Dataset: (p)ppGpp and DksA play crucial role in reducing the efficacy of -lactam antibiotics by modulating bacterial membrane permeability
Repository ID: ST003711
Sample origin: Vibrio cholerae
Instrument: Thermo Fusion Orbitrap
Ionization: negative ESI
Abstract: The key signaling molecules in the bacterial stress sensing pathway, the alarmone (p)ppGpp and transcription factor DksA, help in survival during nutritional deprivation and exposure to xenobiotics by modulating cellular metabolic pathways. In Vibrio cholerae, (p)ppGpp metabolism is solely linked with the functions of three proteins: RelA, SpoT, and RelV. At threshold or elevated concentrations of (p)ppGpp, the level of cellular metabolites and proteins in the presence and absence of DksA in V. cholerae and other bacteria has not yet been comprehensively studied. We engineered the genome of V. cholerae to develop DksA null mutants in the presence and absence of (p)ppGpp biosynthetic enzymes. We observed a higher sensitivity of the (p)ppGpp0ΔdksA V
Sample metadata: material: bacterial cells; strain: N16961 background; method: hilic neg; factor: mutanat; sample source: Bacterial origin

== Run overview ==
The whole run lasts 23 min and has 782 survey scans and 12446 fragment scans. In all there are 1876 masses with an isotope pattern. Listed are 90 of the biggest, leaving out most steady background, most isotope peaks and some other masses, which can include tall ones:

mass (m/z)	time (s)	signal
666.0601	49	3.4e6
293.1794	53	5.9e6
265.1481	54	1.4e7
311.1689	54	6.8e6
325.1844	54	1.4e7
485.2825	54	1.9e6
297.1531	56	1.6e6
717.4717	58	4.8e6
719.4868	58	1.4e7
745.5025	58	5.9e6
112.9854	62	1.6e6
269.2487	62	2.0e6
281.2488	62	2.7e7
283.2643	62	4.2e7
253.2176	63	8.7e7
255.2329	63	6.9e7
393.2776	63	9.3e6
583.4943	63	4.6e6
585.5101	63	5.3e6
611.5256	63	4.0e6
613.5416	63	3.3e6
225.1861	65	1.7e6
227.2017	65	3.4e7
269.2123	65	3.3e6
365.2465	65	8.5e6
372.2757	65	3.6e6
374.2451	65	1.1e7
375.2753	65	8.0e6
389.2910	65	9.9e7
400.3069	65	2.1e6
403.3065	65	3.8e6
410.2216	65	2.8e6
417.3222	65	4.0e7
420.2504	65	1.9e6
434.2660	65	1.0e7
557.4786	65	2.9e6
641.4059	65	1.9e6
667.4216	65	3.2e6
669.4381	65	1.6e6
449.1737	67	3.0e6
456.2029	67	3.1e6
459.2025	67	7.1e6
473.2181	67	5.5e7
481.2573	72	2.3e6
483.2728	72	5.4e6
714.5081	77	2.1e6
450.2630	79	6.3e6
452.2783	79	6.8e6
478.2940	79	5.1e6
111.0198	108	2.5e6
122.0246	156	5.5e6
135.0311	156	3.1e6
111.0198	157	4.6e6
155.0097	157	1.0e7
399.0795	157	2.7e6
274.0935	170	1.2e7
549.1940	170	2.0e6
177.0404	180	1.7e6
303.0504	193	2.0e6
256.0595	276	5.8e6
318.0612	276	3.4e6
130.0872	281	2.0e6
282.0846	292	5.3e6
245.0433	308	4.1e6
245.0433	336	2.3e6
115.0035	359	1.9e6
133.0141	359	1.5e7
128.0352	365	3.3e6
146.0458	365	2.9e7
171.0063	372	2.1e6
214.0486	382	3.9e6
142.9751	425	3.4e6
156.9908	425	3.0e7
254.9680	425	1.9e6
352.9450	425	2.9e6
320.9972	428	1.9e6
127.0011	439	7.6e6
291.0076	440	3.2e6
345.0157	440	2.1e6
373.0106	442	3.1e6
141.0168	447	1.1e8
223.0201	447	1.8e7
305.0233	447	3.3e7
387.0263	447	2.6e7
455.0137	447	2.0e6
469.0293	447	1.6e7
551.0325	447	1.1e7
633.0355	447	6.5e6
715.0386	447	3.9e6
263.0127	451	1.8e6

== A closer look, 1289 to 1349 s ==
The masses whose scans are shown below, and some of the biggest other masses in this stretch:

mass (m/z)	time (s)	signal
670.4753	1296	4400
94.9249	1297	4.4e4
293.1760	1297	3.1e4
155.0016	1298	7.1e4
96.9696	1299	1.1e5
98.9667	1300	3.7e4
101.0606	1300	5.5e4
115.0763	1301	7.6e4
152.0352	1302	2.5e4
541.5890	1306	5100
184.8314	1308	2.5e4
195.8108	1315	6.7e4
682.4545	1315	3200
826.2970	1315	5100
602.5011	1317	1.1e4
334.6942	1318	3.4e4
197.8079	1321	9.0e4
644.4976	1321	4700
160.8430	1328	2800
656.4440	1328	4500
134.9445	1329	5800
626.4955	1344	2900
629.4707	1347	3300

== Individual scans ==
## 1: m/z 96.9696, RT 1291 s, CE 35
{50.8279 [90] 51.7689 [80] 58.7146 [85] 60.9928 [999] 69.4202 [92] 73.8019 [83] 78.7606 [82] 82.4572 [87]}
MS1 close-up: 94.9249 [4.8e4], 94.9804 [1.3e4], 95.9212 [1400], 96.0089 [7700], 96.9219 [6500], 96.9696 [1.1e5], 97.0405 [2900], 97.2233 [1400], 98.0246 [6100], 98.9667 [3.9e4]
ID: Tentative composition CH2ClO3-. This scan alone may not settle the call. Estimated probability 0.88.
Peaks:
60.9928 CHO3- loss of HCl

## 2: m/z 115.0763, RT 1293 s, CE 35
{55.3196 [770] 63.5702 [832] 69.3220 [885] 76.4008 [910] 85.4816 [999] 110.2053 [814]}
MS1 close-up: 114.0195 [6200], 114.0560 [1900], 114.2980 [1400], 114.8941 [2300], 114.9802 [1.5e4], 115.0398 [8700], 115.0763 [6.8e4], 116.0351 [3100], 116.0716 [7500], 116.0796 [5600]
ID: Tentative composition C6H11O2-. This scan alone may not settle the call. Much of the strong signal is not assigned to this ion.

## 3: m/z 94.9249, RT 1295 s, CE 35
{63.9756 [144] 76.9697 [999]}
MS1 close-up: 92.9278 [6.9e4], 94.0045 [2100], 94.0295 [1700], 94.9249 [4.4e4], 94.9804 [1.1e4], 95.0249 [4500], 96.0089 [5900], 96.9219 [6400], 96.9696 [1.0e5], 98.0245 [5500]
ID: Reads as inorganic or metal-containing ion. This scan alone may not settle the call. Estimated probability 0.78.

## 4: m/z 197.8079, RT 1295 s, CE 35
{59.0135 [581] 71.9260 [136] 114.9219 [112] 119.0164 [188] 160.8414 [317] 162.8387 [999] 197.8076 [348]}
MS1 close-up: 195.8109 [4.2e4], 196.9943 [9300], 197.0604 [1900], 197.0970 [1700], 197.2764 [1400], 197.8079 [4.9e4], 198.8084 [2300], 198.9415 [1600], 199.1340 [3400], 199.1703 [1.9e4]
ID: Reads as inorganic or metal-containing ion. Estimated probability 0.80.

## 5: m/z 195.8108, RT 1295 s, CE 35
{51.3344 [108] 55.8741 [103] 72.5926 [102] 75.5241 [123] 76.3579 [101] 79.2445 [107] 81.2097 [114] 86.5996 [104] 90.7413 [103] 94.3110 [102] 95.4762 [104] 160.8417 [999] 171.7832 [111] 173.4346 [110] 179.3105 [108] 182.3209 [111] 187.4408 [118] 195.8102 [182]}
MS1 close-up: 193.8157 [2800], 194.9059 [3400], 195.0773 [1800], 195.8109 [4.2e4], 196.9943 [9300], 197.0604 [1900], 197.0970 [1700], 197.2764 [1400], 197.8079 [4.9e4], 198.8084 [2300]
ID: Reads as inorganic or metal-containing ion. This scan alone may not settle the call. Estimated probability 0.78.

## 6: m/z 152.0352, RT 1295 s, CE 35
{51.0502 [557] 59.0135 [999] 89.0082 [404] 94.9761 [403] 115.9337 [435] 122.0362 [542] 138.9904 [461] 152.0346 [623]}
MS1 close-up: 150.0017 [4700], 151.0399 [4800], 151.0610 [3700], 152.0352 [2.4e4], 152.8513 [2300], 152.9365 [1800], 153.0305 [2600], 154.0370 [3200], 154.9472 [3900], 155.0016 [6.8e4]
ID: Likely formula C7H7NO3 ([M-H]-, ion C7H6NO3-). Much of the strong signal is not assigned to this ion.

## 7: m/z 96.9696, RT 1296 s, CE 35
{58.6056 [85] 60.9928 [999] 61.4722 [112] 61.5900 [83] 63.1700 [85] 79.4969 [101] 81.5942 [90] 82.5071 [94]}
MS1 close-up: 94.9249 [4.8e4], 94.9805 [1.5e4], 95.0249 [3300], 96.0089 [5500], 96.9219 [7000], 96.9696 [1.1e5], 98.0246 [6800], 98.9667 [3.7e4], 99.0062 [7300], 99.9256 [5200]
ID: Tentative composition CH2ClO3-. This scan alone may not settle the call. Estimated probability 0.88.
Peaks:
60.9928 CHO3- loss of HCl

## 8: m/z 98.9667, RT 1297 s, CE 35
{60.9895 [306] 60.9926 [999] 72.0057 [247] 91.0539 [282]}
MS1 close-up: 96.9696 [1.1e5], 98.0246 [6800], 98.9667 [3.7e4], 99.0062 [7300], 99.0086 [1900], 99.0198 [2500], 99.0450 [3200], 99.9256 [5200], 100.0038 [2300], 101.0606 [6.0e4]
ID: Tentative composition CH2ClO3-. What was isolated is the M+2 isotope of that ion. Estimated probability 0.61.

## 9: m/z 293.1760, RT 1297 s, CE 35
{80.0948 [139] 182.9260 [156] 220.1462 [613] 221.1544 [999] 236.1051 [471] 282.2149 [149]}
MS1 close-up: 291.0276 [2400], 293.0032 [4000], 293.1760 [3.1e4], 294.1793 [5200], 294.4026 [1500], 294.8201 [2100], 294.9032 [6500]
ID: Tentative formulas, best first: C17H25O4- 0.86. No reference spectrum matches.

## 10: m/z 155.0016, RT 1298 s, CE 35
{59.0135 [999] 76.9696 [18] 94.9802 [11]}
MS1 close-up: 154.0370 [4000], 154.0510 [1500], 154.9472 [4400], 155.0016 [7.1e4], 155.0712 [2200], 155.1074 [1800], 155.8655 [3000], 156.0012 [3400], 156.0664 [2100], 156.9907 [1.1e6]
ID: Tentative composition C3H7O5S-. This spectrum alone may not be enough to confirm it. Estimated probability 0.84.
Chance of each structure for C3H8O5S [M-H]-:
0.45 LLQ, O=S(=O)(O)CC(O)CO
0.03 2,2-dihydroxypropane-1-sulfonic acid, CC(O)(O)CS(=O)(=O)O
0.52 other
Peaks:
59.0135 C2H3O2- loss of CH4O3S

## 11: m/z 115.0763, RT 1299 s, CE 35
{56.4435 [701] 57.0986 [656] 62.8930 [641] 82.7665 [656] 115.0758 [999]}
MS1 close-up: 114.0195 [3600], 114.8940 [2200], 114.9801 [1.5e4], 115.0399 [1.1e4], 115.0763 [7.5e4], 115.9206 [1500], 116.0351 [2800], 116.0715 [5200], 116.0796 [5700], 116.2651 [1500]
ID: Tentative composition C6H11O2-. This scan alone may not settle the call. Much of the strong signal is not assigned to this ion.

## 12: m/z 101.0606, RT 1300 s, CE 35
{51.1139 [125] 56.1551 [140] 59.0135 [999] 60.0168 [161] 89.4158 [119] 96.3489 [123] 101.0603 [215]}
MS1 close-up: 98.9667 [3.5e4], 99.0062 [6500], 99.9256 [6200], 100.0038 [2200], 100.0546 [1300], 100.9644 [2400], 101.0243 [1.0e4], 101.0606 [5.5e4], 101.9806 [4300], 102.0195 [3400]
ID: Likely formula C5H10O2 ([M-H]-, ion C5H9O2-). Estimated probability 0.78.
Chance of each structure for C5H10O2 [M-H]-:
0.14 Propyl acetate, CCCOC(C)=O
0.11 Isopropyl acetate, CC(=O)OC(C)C
0.75 other
Peaks:
59.0135 C2H3O2- loss of C3H6
101.0603 C5H9O2- precursor

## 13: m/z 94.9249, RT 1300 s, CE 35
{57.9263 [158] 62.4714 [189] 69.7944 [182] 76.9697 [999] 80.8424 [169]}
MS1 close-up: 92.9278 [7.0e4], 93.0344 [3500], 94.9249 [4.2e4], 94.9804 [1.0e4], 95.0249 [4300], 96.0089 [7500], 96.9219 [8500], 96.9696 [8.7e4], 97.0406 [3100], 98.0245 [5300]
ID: Reads as inorganic or metal-containing ion. This scan alone may not settle the call. Estimated probability 0.78.

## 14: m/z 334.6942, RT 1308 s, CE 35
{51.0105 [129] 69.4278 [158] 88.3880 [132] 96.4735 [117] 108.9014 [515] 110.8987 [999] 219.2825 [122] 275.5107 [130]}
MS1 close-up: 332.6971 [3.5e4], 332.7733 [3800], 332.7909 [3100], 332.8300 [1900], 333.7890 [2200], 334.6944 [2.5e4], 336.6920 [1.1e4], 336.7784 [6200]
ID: Reads as inorganic or metal-containing ion. This scan alone may not settle the call. Estimated probability 0.78.

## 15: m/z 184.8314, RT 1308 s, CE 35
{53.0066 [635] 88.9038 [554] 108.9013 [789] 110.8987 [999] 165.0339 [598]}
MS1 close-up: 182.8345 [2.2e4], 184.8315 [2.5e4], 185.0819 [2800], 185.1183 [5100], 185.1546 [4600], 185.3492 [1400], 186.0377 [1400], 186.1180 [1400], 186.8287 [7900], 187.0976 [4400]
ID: Reads as inorganic or metal-containing ion. Estimated probability 0.65.

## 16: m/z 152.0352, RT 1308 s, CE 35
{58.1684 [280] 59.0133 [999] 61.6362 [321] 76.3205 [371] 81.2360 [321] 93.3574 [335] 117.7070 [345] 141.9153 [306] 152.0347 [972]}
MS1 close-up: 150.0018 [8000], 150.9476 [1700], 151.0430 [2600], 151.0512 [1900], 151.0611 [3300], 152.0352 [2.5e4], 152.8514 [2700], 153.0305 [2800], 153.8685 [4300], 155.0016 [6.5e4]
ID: Ion formula C7H6NO3-; adduct and structure open. This scan alone may not settle the call. Much of the strong signal is not assigned to this ion.

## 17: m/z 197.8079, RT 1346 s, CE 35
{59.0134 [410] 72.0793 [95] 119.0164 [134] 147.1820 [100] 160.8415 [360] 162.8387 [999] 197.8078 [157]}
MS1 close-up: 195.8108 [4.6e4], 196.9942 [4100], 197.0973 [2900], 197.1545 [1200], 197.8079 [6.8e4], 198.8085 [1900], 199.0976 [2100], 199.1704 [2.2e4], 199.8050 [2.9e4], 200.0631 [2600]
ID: Reads as inorganic or metal-containing ion. Estimated probability 0.80.

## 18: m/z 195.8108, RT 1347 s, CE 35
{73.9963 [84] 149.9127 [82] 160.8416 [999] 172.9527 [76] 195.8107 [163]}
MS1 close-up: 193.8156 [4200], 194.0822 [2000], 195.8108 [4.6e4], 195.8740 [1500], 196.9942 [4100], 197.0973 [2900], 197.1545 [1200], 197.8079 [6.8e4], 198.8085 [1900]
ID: Reads as inorganic or metal-containing ion. Estimated probability 0.65.

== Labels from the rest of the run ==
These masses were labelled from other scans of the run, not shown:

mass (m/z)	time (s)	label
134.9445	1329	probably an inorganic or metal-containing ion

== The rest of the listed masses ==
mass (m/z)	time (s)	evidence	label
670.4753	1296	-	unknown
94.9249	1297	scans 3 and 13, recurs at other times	probably an inorganic or metal-containing ion (perhaps background, or a peak's tail)
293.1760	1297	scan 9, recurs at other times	unknown (perhaps background, or a peak's tail)
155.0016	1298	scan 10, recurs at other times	tentatively C3H7O5S- (perhaps background, or a peak's tail)
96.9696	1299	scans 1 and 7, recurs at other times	tentatively CH2ClO3- (perhaps background, or a peak's tail)
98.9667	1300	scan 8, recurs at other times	perhaps an isotope peak of CH2ClO3- (perhaps background, or a peak's tail)
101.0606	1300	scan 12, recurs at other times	probably C5H10O2 [M-H]- (perhaps background, or a peak's tail)
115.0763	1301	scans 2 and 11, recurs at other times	tentatively C6H11O2- (the spectrum may be mixed) (perhaps background, or a peak's tail)
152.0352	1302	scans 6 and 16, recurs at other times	probably C7H7NO3 [M-H]- (the spectrum may be mixed) (perhaps background, or a peak's tail)
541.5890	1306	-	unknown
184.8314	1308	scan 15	probably an inorganic or metal-containing ion
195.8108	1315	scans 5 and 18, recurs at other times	probably an inorganic or metal-containing ion (perhaps background, or a peak's tail)
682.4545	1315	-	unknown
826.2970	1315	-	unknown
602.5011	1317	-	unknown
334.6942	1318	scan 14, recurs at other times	probably an inorganic or metal-containing ion (perhaps background, or a peak's tail)
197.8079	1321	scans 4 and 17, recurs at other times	probably an inorganic or metal-containing ion (perhaps background, or a peak's tail)
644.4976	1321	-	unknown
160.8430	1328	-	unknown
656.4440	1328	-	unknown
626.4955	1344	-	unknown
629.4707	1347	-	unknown